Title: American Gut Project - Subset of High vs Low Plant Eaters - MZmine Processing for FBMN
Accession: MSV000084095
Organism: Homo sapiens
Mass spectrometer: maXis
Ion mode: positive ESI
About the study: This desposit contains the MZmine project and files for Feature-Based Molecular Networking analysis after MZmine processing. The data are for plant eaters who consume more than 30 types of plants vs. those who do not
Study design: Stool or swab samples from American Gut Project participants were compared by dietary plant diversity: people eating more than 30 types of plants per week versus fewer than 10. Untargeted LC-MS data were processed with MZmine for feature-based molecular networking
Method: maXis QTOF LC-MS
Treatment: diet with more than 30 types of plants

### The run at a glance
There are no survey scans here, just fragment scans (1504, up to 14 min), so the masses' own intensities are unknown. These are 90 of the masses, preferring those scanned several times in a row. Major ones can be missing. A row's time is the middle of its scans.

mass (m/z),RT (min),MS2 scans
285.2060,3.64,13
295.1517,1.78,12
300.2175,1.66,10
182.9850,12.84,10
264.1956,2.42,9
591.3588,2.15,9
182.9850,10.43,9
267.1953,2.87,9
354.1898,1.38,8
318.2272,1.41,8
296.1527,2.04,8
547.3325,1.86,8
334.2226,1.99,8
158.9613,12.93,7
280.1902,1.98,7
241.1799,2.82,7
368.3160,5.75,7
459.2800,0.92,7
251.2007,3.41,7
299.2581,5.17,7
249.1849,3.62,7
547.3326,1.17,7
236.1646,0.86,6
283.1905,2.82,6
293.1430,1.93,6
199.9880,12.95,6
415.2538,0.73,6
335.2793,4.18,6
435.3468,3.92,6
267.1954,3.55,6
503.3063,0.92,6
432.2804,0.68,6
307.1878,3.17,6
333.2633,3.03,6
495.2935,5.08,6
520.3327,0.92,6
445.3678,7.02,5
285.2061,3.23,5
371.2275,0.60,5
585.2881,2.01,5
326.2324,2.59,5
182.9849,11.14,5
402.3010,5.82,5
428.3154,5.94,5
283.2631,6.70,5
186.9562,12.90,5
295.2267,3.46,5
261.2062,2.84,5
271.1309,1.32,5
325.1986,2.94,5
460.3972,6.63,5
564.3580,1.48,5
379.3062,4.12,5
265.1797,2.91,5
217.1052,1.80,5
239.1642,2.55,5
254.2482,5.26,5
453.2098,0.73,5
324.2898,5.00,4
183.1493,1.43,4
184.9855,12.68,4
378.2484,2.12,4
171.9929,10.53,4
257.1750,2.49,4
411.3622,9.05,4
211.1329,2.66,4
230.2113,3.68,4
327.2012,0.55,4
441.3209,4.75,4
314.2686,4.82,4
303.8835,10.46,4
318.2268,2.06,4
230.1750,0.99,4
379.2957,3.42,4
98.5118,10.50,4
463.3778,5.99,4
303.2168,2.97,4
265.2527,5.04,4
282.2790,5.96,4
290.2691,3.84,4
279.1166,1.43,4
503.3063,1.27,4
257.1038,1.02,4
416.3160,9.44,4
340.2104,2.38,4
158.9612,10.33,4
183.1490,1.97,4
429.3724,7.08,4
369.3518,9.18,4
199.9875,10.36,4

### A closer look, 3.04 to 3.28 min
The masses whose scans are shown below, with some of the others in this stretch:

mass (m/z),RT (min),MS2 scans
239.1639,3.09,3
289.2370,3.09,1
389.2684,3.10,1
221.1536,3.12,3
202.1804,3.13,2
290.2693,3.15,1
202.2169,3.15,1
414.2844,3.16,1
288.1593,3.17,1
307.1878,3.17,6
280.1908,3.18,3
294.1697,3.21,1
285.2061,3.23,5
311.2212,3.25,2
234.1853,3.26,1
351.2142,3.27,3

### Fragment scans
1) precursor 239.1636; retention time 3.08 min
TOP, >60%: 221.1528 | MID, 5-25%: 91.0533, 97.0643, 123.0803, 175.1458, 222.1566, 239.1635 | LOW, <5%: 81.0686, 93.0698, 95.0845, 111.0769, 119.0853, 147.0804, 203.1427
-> Likely formula C14H22O3 ([M+H]+, ion C14H23O3+).
Peaks:
- 239.1635: C14H23O3+ (precursor)
- 221.1528: C14H21O2+ loss of H2O
- 123.0803: C8H11O+
- 97.0643: C6H9O+
- 91.0533: C7H7+

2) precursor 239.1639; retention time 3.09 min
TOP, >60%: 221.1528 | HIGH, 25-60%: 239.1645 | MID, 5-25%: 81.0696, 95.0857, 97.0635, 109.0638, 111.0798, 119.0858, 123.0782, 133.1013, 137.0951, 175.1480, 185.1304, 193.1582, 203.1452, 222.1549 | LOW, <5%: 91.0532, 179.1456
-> Composition C14H23O3+; not identified further.
Peaks:
- 239.1645: C14H23O3+ (precursor)
- 221.1528: C14H21O2+ loss of H2O
- 193.1582: C13H21O+ loss of CH2O2
- 175.1480: C13H19+ loss of CH2O2 + H2O
- 137.0951: C9H13O+
- 133.1013: C10H13+
- 119.0858: C9H11+
- 111.0798: C7H11O+
- 109.0638: C7H9O+
- 97.0635: C6H9O+
- 95.0857: C7H11+
- 81.0696: C6H9+

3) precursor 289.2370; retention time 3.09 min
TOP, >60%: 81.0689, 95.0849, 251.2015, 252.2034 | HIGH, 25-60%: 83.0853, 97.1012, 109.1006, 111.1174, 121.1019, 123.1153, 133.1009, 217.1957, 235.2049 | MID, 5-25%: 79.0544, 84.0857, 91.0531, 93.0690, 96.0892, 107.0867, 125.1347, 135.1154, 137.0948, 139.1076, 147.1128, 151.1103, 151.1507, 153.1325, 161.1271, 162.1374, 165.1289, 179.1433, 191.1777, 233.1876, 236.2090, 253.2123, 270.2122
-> Composition C16H33O4+; not identified further.

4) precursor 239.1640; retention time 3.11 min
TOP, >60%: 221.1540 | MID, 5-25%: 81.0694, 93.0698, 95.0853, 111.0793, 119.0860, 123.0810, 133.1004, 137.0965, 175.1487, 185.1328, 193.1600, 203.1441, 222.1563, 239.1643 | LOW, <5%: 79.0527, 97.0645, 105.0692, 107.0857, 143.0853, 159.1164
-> Composition C14H23O3+; not identified further.
Peaks:
- 239.1643: C14H23O3+ (precursor)
- 221.1540: C14H21O2+ loss of H2O
- 185.1328: C14H17+ loss of 3 H2O
- 143.0853: C11H11+
- 137.0965: C9H13O+
- 133.1004: C10H13+
- 123.0810: C8H11O+
- 119.0860: C9H11+
- 111.0793: C7H11O+
- 107.0857: C8H11+
- 105.0692: C8H9+
- 97.0645: C6H9O+
- 95.0853: C7H11+
- 93.0698: C7H9+
- 81.0694: C6H9+

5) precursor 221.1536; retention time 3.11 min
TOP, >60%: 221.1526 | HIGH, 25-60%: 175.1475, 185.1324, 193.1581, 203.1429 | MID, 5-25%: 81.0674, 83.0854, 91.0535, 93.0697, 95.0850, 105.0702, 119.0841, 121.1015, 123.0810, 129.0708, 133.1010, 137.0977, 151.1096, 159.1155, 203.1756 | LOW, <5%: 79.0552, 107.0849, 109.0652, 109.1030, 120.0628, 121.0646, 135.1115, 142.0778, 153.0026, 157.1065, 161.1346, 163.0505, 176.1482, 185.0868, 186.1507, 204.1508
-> Elutes with scan 1, and the two masses fit one molecule, C14H22O3, as [M+H]+ there and [M+H-H2O]+ here. The ion is then C14H21O2+.
Peaks:
- 221.1526: C14H21O2+ (precursor)
- 203.1429: C14H19O+ loss of H2O
- 193.1581: C13H21O+ loss of CO
- 185.1324: C14H17+ loss of 2 H2O
- 175.1475: C13H19+ loss of CH2O2
- 159.1155: C12H15+ loss of C2H6O2
- 133.1010: C10H13+ loss of C4H8O2
- 123.0810: C8H11O+ loss of C6H10O
- 121.1015: C9H13+
- 121.0646: C8H9O+
- 109.0652: C7H9O+
- 107.0849: C8H11+
- 105.0702: C8H9+
- 95.0850: C7H11+
- 93.0697: C7H9+
- 91.0535: C7H7+
- 83.0854: C6H11+

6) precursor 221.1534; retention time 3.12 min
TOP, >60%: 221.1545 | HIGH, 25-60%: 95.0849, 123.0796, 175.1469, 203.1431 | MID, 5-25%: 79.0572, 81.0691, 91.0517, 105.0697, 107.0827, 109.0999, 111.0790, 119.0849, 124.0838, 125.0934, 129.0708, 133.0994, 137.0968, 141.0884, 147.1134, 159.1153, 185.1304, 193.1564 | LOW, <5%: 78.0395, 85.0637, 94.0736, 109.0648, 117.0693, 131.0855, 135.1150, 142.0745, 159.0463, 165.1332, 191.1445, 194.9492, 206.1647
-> Appears at about the same time as scan 1, and the two masses fit one molecule, C14H22O3, as [M+H]+ there and [M+H-H2O]+ here. The ion is then C14H21O2+.
Peaks:
- 221.1545: C14H21O2+ (precursor)
- 203.1431: C14H19O+ loss of H2O
- 175.1469: C13H19+ loss of CH2O2
- 131.0855: C10H11+ loss of C4H10O2
- 123.0796: C8H11O+ loss of C6H10O
- 119.0849: C9H11+
- 117.0693: C9H9+
- 109.0999: C8H13+
- 109.0648: C7H9O+
- 105.0697: C8H9+
- 95.0849: C7H11+
- 85.0637: C5H9O+
- 81.0691: C6H9+

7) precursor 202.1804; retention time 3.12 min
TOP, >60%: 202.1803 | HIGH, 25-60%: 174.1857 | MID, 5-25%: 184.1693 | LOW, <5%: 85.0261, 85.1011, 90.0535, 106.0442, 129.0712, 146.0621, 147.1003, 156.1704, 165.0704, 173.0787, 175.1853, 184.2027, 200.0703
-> Likely formula C11H23NO2 ([M+H]+, ion C11H24NO2+). This scan alone may not settle the call.
Peaks:
- 202.1803: C11H24NO2+ (precursor)
- 184.1693: C11H22NO+ loss of H2O
- 174.1857: C10H24NO+ loss of CO
- 85.1011: C6H13+

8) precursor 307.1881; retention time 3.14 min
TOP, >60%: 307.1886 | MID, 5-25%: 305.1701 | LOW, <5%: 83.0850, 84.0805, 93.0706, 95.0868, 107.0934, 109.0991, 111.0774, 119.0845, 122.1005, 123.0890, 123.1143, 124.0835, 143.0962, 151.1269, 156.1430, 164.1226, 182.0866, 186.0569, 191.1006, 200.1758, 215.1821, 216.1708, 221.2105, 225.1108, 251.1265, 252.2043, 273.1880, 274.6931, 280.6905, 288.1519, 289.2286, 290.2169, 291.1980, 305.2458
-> Ion formula probably C16H28NaO4+.

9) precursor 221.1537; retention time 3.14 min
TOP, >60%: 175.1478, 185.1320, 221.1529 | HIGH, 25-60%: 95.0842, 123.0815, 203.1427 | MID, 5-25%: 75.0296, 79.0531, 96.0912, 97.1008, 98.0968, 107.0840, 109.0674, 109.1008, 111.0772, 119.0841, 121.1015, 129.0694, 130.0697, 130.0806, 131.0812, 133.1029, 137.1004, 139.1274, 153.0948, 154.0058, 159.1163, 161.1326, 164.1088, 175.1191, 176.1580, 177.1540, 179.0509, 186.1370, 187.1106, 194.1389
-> Comes out with scan 1, and the two masses fit one molecule, C14H22O3, as [M+H]+ there and [M+H-H2O]+ here. So this ion is probably C14H21O2+.

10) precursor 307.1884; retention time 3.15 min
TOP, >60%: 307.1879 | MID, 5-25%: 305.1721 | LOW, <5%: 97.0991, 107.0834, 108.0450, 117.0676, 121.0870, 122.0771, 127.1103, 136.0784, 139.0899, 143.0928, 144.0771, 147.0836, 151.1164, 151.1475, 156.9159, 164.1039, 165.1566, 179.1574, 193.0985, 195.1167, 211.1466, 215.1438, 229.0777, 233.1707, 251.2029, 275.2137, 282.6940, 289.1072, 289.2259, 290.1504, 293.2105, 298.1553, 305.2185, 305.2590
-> Ion formula probably C16H28NaO4+. This scan alone may not settle the call.

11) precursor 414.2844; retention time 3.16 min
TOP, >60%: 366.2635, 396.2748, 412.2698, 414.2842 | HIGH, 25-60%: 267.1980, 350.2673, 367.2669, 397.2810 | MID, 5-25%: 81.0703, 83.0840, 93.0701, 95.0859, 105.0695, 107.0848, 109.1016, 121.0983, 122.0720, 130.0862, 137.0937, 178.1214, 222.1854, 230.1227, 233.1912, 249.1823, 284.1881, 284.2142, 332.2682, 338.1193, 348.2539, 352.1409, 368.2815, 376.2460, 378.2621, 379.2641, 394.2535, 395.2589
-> Ion formula probably C22H40NO6+.
Peaks:
- 414.2842: C22H40NO6+ (precursor)
- 396.2748: C22H38NO5+ loss of H2O
- 378.2621: C22H36NO4+ loss of 2 H2O
- 366.2635: C21H36NO4+ loss of CH4O2
- 350.2673: C21H36NO3+ loss of CH2O2 + H2O
- 348.2539: C21H34NO3+
- 267.1980: C19H25N+•
- 222.1854: C14H24NO+
- 178.1214: C11H16NO+
- 130.0862: C6H12NO2+
- 109.1016: C8H13+
- 107.0848: C8H11+
- 105.0695: C8H9+
- 95.0859: C7H11+
- 93.0701: C7H9+
- 81.0703: C6H9+

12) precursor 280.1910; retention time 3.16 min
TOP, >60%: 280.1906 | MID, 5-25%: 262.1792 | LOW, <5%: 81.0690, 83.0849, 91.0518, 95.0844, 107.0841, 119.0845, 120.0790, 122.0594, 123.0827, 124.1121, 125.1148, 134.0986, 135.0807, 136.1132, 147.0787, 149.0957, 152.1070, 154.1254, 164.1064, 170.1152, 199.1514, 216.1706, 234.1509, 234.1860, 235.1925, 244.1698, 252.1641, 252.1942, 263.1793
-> Composition C16H26NO3+; not identified further.
Peaks:
- 280.1906: C16H26NO3+ (precursor)
- 262.1792: C16H24NO2+ loss of H2O
- 252.1942: C15H26NO2+ loss of CO
- 244.1698: C16H22NO+ loss of 2 H2O
- 164.1064: C10H14NO+
- 152.1070: C9H14NO+
- 135.0807: C9H11O+
- 124.1121: C8H14N+
- 95.0844: C7H11+
- 83.0849: C6H11+
- 81.0690: C6H9+
Ranked candidates for C16H25NO3 [M+H]+:
- sauroine, CC1CC(O)C2(O)CC(=O)C3CCCN4CCCC2C134 0.07
- CC1CC(O)C23CCCN4CCCC42C(=O)CC3C1O 0.04
- CC1CC23C4CCCN2CCCC3C(O)(CC4=O)C1O 0.04
- Serratine, CC1(O)CC(O)C23CCCN4CCCC42C(=O)CC3C1 0.03
- CC1CC2(O)C(O)C(=O)C3CCCN4CCCC2C34C1 0.03
- not listed 0.79

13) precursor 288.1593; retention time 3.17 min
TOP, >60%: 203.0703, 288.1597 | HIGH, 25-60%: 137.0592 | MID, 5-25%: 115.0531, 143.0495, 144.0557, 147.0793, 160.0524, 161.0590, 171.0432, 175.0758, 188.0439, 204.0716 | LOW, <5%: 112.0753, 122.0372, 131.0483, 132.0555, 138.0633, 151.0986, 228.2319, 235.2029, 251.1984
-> Composition C17H22NO3+; not identified further. Class: Phenols.
Peaks:
- 288.1597: C17H22NO3+ (precursor)
- 203.0703: C12H11O3+ loss of C5H11N
- 175.0758: C11H11O2+
- 171.0432: C11H7O2+
- 161.0590: C10H9O2+
- 160.0524: C10H8O2+•
- 147.0793: C10H11O+
- 143.0495: C10H7O+
- 137.0592: C8H9O2+
- 131.0483: C9H7O+
- 115.0531: C9H7+

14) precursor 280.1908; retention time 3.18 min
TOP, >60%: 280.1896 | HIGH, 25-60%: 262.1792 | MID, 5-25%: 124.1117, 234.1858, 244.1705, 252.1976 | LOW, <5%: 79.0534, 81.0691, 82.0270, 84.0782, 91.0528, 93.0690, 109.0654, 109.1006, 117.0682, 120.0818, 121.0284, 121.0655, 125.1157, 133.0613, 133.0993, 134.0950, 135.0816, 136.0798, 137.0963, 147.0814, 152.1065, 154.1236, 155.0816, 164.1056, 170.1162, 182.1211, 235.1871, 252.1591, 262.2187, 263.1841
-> Composition C16H26NO3+; not identified further.
Peaks:
- 262.1792: C16H24NO2+ loss of H2O
- 252.1591: C14H22NO3+ loss of C2H4
- 170.1162: C9H16NO2+
- 164.1056: C10H14NO+
- 152.1065: C9H14NO+
- 137.0963: C9H13O+
- 124.1117: C8H14N+
- 121.0284: C7H5O2+
- 109.1006: C8H13+
- 109.0654: C7H9O+
- 93.0690: C7H9+
- 81.0691: C6H9+
- 79.0534: C6H7+
Ranked candidates for C16H25NO3 [M+H]+:
- CC1CC2CC(=O)C3(O)CCCN4CCCC23C4(O)C1 0.08
- Serratine, CC1(O)CC(O)C23CCCN4CCCC42C(=O)CC3C1 0.07
- CC1CC23C4CCCN2CCCC3C(O)(CC4=O)C1O 0.04
- not listed 0.81

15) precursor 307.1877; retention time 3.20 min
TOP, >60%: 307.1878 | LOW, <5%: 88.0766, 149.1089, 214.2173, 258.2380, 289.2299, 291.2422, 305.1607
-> Ion formula probably C16H28NaO4+. This scan alone may not settle the call.

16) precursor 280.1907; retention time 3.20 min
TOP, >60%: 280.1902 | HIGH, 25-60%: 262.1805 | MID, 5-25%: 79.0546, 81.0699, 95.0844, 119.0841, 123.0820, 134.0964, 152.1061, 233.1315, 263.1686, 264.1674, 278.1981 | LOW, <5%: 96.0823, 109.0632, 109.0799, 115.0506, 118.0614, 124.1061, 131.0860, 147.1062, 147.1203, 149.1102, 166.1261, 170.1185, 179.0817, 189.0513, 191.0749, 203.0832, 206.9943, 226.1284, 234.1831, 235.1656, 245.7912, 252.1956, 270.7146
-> Composition C16H26NO3+; not identified further.
Peaks:
- 280.1902: C16H26NO3+ (precursor)
- 262.1805: C16H24NO2+ loss of H2O
- 252.1956: C15H26NO2+ loss of CO
- 152.1061: C9H14NO+
- 134.0964: C9H12N+
- 131.0860: C10H11+
- 95.0844: C7H11+
- 81.0699: C6H9+
- 79.0546: C6H7+

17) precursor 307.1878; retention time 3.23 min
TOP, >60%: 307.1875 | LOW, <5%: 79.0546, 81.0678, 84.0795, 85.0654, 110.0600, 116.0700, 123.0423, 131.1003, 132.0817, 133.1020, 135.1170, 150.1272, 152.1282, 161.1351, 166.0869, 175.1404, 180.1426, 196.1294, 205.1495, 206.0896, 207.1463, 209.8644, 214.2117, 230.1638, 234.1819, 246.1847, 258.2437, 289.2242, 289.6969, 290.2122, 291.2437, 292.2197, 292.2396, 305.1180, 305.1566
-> Low-mass fragments fit 150.1272 C10H16N+, 135.1170 C10H15+, 116.0700 C5H10NO2+, 79.0546 C6H7+.

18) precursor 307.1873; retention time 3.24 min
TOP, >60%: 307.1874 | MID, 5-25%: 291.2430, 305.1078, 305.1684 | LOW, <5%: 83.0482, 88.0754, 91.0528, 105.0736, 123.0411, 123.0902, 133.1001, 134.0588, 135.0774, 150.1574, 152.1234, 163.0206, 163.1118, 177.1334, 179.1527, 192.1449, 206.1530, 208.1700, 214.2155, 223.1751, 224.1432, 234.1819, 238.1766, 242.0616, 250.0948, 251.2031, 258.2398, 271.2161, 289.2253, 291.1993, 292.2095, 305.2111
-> Ion formula probably C16H28NaO4+. This scan alone may not settle the call.

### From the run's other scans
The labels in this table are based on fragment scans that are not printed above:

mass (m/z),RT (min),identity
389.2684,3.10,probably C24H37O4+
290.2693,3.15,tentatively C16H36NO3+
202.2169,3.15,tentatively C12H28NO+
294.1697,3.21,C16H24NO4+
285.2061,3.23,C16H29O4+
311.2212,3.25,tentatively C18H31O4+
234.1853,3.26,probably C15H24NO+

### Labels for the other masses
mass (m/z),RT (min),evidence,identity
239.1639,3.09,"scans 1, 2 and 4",probably C14H22O3 [M+H]+
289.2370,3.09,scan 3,probably C16H33O4+
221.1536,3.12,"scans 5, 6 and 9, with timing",probably [M+H-H2O]+ of the molecule that gives 239.1639 (C14H22O3)
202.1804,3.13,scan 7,probably C11H23NO2 [M+H]+
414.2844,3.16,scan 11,tentatively C22H40NO6+
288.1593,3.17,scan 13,C17H22NO3+
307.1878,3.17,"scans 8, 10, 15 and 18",tentatively C16H28NaO4+
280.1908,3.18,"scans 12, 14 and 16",C16H26NO3+
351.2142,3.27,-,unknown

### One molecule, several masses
- At 3.09 min, 2 masses probably come from one molecule, C14H22O3: 239.1639 [M+H]+ and 221.1536 [M+H-H2O]+.